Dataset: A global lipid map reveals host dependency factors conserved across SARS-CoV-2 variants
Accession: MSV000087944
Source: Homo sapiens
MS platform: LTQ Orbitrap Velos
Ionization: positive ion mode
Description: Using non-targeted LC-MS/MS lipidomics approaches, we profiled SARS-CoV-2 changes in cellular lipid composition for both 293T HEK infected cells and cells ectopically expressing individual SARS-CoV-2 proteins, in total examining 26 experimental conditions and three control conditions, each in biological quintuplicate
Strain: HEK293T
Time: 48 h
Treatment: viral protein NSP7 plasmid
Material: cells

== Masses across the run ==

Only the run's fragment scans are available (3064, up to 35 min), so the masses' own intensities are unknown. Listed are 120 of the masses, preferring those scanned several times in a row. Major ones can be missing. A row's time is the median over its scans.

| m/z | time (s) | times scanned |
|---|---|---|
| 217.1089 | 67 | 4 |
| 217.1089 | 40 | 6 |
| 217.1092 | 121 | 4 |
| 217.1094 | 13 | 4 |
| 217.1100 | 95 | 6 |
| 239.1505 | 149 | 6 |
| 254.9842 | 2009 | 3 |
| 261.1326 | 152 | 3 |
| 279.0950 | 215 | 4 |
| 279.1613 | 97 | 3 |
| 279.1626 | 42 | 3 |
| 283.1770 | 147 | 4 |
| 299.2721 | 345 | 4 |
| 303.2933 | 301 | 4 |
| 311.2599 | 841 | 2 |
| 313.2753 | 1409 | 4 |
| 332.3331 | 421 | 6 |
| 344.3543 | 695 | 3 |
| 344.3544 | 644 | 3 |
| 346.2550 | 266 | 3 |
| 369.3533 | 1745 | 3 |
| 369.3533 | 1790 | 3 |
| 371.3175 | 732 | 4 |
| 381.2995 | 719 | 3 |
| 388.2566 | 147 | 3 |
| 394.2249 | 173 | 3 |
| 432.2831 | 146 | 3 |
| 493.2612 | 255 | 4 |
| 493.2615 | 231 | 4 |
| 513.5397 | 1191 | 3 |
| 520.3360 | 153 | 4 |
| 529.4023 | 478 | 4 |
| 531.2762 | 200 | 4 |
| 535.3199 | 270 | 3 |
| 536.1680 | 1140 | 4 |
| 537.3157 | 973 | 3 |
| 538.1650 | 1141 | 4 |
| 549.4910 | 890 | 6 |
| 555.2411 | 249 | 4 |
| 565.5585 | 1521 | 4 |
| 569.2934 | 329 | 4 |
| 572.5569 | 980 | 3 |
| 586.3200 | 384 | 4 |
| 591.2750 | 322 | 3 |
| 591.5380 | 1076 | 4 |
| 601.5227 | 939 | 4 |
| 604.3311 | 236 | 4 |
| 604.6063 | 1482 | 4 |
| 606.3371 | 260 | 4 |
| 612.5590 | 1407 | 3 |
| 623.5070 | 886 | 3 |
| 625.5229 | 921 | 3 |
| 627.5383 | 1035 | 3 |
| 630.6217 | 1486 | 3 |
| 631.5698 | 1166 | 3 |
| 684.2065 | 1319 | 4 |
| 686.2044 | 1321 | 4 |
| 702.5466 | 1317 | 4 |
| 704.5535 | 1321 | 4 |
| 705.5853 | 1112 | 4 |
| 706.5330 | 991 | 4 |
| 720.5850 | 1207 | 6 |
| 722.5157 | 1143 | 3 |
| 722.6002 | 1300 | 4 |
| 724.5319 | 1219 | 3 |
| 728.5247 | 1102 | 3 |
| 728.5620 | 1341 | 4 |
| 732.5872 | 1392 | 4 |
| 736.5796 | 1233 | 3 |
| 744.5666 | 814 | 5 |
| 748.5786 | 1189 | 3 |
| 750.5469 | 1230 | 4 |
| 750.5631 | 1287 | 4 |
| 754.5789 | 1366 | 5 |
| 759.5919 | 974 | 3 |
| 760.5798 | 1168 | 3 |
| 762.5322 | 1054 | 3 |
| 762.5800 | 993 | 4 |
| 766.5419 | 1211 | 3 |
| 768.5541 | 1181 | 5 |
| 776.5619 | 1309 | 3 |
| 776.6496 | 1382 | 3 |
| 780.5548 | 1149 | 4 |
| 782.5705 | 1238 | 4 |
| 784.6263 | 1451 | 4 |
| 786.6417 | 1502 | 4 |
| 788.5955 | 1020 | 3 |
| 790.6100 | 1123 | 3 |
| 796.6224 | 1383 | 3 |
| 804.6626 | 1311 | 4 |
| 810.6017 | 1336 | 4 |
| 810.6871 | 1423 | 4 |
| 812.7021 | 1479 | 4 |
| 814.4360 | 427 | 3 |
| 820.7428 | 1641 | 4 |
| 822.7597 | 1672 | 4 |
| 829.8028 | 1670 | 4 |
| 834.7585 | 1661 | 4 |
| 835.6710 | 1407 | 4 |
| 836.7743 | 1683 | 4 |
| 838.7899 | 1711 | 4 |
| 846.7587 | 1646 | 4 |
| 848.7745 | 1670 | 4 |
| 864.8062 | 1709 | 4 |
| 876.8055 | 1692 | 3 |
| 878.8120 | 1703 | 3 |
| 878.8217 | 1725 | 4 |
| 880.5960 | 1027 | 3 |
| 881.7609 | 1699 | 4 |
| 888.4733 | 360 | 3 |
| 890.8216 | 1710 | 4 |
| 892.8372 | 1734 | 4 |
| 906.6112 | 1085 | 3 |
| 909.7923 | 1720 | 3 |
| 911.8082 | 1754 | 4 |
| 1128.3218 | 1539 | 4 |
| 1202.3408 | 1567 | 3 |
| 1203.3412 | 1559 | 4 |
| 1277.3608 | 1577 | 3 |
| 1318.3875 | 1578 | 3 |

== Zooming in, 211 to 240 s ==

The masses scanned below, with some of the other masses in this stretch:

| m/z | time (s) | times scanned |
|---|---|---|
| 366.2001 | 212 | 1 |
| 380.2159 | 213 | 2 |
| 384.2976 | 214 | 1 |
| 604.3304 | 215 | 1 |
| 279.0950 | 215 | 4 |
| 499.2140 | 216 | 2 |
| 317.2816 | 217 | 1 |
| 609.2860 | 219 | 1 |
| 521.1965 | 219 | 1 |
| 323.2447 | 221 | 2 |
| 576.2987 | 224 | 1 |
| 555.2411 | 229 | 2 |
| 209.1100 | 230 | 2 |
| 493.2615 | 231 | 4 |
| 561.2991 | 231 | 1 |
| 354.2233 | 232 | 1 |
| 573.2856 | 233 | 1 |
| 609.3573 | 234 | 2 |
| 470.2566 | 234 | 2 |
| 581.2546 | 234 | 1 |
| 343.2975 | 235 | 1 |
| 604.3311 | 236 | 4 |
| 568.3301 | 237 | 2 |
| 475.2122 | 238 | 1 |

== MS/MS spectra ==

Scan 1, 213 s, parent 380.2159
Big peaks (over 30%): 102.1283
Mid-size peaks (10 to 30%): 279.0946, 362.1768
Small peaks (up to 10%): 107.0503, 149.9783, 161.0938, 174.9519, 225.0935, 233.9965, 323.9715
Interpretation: Low-mass fragments fit 107.0503 C7H7O+, 102.1283 C6H16N+. Tentative formulas, best first: C25H31ClN+, score 0.28. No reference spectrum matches.

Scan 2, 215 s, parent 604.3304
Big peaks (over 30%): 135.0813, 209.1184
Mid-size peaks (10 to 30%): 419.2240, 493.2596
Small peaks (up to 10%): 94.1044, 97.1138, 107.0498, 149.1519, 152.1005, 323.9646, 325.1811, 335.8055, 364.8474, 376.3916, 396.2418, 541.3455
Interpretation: [M+NH4]+ of C36H42O7, probably CC(C)(c1ccc(O)cc1)c1ccc(OCC(O)COc2ccc(C(C)(C)c3ccc(OCC(O)CO)cc3)cc2)cc1. Likely class: Benzene and substituted derivatives.
Fragment ions: m/z 135.0813 C9H11O+ (*C(C)(C)c1ccc(O)cc1); m/z 209.1184 C12H17O3+ (*C(C)(C)c1ccc(OCC(O)CO)cc1); m/z 325.1811 C21H25O3+; m/z 419.2240 C27H31O4+; m/z 493.2596 C30H37O6+
Candidates for C36H42O7 [M+NH4]+, with the chance of each: 0.75 CC(C)(c1ccc(O)cc1)c1ccc(OCC(O)COc2ccc(C(C)(C)c3ccc(OCC(O)CO)cc3)cc2)cc1; 0.04 CC(C)(c1ccc(OCC(O)CO)cc1)c1ccc(Oc2ccc(C(C)(C)c3ccc(OCC(O)CO)cc3)cc2)cc1; 0.21 none of these

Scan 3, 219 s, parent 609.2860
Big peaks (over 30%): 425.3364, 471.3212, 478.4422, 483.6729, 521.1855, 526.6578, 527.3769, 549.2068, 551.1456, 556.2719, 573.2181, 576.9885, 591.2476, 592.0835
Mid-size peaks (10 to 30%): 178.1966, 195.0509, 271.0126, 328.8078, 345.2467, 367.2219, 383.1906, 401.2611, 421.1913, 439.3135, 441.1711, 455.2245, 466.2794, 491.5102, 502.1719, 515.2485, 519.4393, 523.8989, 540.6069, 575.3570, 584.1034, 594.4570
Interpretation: Appears at about the same time as scan 2, and the two masses fit one molecule, C36H42O7, as [M+NH4]+ there and [M+Na]+ here. So this ion is probably C36H42NaO7+.

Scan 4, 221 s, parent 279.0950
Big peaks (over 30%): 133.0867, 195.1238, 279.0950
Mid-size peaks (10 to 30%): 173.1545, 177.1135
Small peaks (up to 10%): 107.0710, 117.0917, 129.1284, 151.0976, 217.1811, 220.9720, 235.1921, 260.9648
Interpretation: Low-mass fragments fit 133.0867 C6H13O3+, 107.0710 C4H11O3+. Commonly read as 133.0867 (polyethylene glycol unit), though other structures fit. Formula: undetermined. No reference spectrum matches.

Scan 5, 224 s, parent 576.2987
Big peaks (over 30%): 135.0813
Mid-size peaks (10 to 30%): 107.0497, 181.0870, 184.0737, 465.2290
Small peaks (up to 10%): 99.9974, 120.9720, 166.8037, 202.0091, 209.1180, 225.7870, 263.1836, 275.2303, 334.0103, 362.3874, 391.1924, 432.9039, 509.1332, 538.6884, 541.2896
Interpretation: Low-mass fragments fit 135.0813 C9H11O+, 107.0497 C7H7O+. Formula: undetermined. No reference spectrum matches.

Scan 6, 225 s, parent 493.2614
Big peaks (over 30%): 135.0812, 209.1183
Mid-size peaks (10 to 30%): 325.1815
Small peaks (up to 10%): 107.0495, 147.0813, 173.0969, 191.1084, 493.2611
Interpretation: Likely formula C30H36O6 ([M+H]+, ion C30H37O6+). Likely class: Benzene and substituted derivatives.
Fragment ions: m/z 135.0812 C9H11O+; m/z 173.0969 C12H13O+; m/z 209.1183 C12H17O3+; m/z 325.1815 C21H25O3+; m/z 493.2611 precursor
Candidates for C30H36O6 [M+H]+, with the chance of each: 0.18 C=C(C)c1ccc(OCC(O)COc2ccc(C(C)(C)c3ccc(OCC(O)CO)cc3)cc2)cc1 (in silico); 0.82 none of these

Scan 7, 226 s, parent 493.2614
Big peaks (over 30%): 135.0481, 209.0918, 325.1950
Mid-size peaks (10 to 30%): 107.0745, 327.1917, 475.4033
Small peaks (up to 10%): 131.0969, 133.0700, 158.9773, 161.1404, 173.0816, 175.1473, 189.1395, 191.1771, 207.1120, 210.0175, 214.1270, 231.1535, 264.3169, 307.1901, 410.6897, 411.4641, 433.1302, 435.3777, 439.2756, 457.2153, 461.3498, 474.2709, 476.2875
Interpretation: Ion formula C30H37O6+; adduct and structure open. A better scan would help confirm this. Some main peaks are unassigned, so the spectrum may be mixed.

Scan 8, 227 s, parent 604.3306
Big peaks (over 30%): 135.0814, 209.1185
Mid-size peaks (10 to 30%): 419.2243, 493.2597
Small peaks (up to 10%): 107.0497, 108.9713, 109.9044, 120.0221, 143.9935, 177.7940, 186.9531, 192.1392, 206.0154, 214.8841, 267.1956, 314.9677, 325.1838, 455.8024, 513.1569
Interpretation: [M+NH4]+ of C36H42O7, probably CC(C)(c1ccc(O)cc1)c1ccc(OCC(O)COc2ccc(C(C)(C)c3ccc(OCC(O)CO)cc3)cc2)cc1. Likely class: Benzene and substituted derivatives.
Fragment ions: m/z 135.0814 C9H11O+ (*C(C)(C)c1ccc(O)cc1); m/z 209.1185 C12H17O3+ (*C(C)(C)c1ccc(OCC(O)CO)cc1); m/z 419.2243 C27H31O4+; m/z 493.2597 C30H37O6+
Candidates for C36H42O7 [M+NH4]+, with the chance of each: 0.75 CC(C)(c1ccc(O)cc1)c1ccc(OCC(O)COc2ccc(C(C)(C)c3ccc(OCC(O)CO)cc3)cc2)cc1; 0.04 CC(C)(c1ccc(OCC(O)CO)cc1)c1ccc(Oc2ccc(C(C)(C)c3ccc(OCC(O)CO)cc3)cc2)cc1; 0.21 none of these

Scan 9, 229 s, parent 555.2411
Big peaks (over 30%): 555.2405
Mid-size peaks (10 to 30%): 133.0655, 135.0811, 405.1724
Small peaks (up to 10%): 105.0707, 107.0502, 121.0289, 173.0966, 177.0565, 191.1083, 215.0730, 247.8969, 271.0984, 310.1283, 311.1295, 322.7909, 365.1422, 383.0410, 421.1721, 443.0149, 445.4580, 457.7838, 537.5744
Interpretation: Low-mass fragments fit 135.0811 C9H11O+, 107.0502 C7H7O+. Formula: undetermined. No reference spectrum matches.

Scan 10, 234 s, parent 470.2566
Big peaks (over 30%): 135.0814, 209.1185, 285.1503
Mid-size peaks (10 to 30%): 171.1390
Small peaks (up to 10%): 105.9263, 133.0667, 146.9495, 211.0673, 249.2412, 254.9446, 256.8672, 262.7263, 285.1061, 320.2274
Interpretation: [M+NH4]+ of C27H32O6, probably CC(C)(c1ccc(OCC(O)CO)cc1)c1ccc(OCC(O)COc2ccccc2)cc1.
Fragment ions: m/z 135.0814 C9H11O+; m/z 171.1390 C10H19O2+; m/z 209.1185 C12H17O3+ (*C(C)(C)c1ccc(OCC(O)CO)cc1); m/z 285.1503 C18H21O3+
Candidates for C27H32O6 [M+NH4]+, with the chance of each: 0.79 CC(C)(c1ccc(OCC(O)CO)cc1)c1ccc(OCC(O)COc2ccccc2)cc1; 0.21 none of these

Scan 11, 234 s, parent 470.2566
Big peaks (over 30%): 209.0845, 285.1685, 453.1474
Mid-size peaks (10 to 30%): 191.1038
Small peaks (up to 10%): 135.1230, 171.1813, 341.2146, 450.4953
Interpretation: Ion formula probably C27H36NO6+. A better scan would help confirm this.

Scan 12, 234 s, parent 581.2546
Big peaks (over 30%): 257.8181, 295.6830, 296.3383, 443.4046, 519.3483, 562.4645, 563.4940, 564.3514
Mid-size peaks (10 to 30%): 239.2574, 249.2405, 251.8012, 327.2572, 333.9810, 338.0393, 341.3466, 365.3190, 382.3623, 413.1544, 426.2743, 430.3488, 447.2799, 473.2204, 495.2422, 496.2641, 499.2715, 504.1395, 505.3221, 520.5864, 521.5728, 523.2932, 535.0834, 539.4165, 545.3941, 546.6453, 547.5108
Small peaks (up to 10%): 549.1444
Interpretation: Ion formula probably C35H34N4NaO3+. This ion alone may not settle the call.

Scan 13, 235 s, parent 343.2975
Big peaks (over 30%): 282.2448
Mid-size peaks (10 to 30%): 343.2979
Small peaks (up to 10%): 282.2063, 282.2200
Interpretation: Ion formula probably C19H39N2O3+.
Fragment ions: m/z 282.2448 C17H32NO2+; m/z 343.2979 precursor

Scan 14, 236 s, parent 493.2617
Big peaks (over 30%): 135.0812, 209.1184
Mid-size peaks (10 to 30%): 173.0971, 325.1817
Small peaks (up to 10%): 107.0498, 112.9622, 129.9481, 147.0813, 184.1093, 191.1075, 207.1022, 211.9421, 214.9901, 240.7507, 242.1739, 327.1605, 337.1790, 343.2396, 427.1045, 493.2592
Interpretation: Likely formula C30H36O6 ([M+H]+, ion C30H37O6+).
Fragment ions: m/z 135.0812 C9H11O+; m/z 173.0971 C12H13O+; m/z 209.1184 C12H17O3+; m/z 325.1817 C21H25O3+; m/z 493.2592 precursor
Candidates for C30H36O6 [M+H]+, with the chance of each: 0.18 C=C(C)c1ccc(OCC(O)COc2ccc(C(C)(C)c3ccc(OCC(O)CO)cc3)cc2)cc1 (in silico); 0.82 none of these

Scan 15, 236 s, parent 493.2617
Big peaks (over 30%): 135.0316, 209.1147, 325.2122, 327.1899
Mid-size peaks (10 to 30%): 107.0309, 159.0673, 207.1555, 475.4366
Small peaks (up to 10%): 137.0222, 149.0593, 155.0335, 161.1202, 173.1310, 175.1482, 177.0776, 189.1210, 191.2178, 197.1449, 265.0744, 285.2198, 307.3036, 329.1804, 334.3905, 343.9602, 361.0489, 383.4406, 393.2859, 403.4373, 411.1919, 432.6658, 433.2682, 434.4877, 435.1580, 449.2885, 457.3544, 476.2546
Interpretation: Ion formula C30H37O6+; adduct and structure open. A better scan would help confirm this. Some main peaks are unassigned, so the spectrum may be mixed.

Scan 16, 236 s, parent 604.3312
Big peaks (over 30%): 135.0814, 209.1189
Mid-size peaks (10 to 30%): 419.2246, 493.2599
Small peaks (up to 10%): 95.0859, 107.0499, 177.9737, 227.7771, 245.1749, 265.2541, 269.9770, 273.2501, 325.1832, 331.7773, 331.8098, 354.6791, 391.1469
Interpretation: [M+NH4]+ of C36H42O7, probably CC(C)(c1ccc(O)cc1)c1ccc(OCC(O)COc2ccc(C(C)(C)c3ccc(OCC(O)CO)cc3)cc2)cc1. Likely class: Benzene and substituted derivatives.
Fragment ions: m/z 135.0814 C9H11O+ (*C(C)(C)c1ccc(O)cc1); m/z 209.1189 C12H17O3+ (*C(C)(C)c1ccc(OCC(O)CO)cc1); m/z 419.2246 C27H31O4+; m/z 493.2599 C30H37O6+
Candidates for C36H42O7 [M+NH4]+, with the chance of each: 0.75 CC(C)(c1ccc(O)cc1)c1ccc(OCC(O)COc2ccc(C(C)(C)c3ccc(OCC(O)CO)cc3)cc2)cc1; 0.04 CC(C)(c1ccc(OCC(O)CO)cc1)c1ccc(Oc2ccc(C(C)(C)c3ccc(OCC(O)CO)cc3)cc2)cc1; 0.21 none of these

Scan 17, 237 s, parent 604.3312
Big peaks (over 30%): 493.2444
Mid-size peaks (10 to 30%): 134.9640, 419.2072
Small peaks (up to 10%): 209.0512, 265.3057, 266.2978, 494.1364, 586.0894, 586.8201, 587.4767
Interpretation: Ion formula C36H46NO7+; adduct and structure open. A better scan would help confirm this.

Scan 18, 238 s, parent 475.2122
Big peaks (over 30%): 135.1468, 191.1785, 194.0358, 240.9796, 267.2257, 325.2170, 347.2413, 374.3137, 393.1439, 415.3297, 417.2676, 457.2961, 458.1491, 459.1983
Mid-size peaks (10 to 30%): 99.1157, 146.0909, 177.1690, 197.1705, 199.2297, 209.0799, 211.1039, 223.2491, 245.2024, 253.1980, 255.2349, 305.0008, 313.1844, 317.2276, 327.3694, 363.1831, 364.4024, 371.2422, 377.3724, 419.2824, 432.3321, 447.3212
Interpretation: Comes out with scan 10, and the two masses fit one molecule, C27H32O6, as [M+NH4]+ there and [M+Na]+ here. The ion is then C27H32NaO6+.

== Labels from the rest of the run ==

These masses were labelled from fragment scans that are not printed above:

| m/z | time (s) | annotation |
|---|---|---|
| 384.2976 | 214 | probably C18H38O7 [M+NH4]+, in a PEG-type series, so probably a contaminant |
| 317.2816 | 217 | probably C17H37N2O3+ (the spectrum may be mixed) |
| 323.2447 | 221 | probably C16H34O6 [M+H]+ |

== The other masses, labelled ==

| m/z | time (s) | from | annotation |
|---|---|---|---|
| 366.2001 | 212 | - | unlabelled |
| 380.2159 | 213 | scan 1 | unlabelled |
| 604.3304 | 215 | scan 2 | likely CC(C)(c1ccc(O)cc1)c1ccc(OCC(O)COc2ccc(C(C)(C)c3ccc(OCC(O)CO)cc3)cc2)cc1, C36H42O7 [M+NH4]+, usually a lab contaminant |
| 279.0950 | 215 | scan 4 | unlabelled |
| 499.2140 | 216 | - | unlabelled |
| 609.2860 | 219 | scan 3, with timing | probably [M+Na]+ of the molecule that gives 604.3304 (C36H42O7), usually a lab contaminant |
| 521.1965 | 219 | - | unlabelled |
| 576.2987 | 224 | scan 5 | unlabelled |
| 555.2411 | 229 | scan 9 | unlabelled |
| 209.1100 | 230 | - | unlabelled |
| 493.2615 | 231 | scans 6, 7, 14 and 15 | probably C30H36O6 [M+H]+ |
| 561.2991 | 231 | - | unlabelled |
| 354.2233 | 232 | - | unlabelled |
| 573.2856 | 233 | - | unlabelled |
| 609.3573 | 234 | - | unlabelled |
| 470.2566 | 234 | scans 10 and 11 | likely CC(C)(c1ccc(OCC(O)CO)cc1)c1ccc(OCC(O)COc2ccccc2)cc1, C27H32O6 [M+NH4]+ |
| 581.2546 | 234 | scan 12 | tentatively C35H34N4NaO3+ |
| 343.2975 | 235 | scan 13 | tentatively C19H39N2O3+ |
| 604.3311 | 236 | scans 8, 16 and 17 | likely CC(C)(c1ccc(O)cc1)c1ccc(OCC(O)COc2ccc(C(C)(C)c3ccc(OCC(O)CO)cc3)cc2)cc1, C36H42O7 [M+NH4]+, usually a lab contaminant |
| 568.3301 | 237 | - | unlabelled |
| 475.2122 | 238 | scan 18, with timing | probably [M+Na]+ of the molecule that gives 470.2566 (C27H32O6) |

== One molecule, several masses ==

- At 215 s, 2 masses probably come from one molecule, likely CC(C)(c1ccc(O)cc1)c1ccc(OCC(O)COc2ccc(C(C)(C)c3ccc(OCC(O)CO)cc3)cc2)cc1 (C36H42O7), usually a lab contaminant: 604.3304 [M+NH4]+ and 609.2860 [M+Na]+.
- At 234 s, 2 masses probably come from one molecule, likely CC(C)(c1ccc(OCC(O)CO)cc1)c1ccc(OCC(O)COc2ccccc2)cc1 (C27H32O6): 470.2566 [M+NH4]+ and 475.2122 [M+Na]+.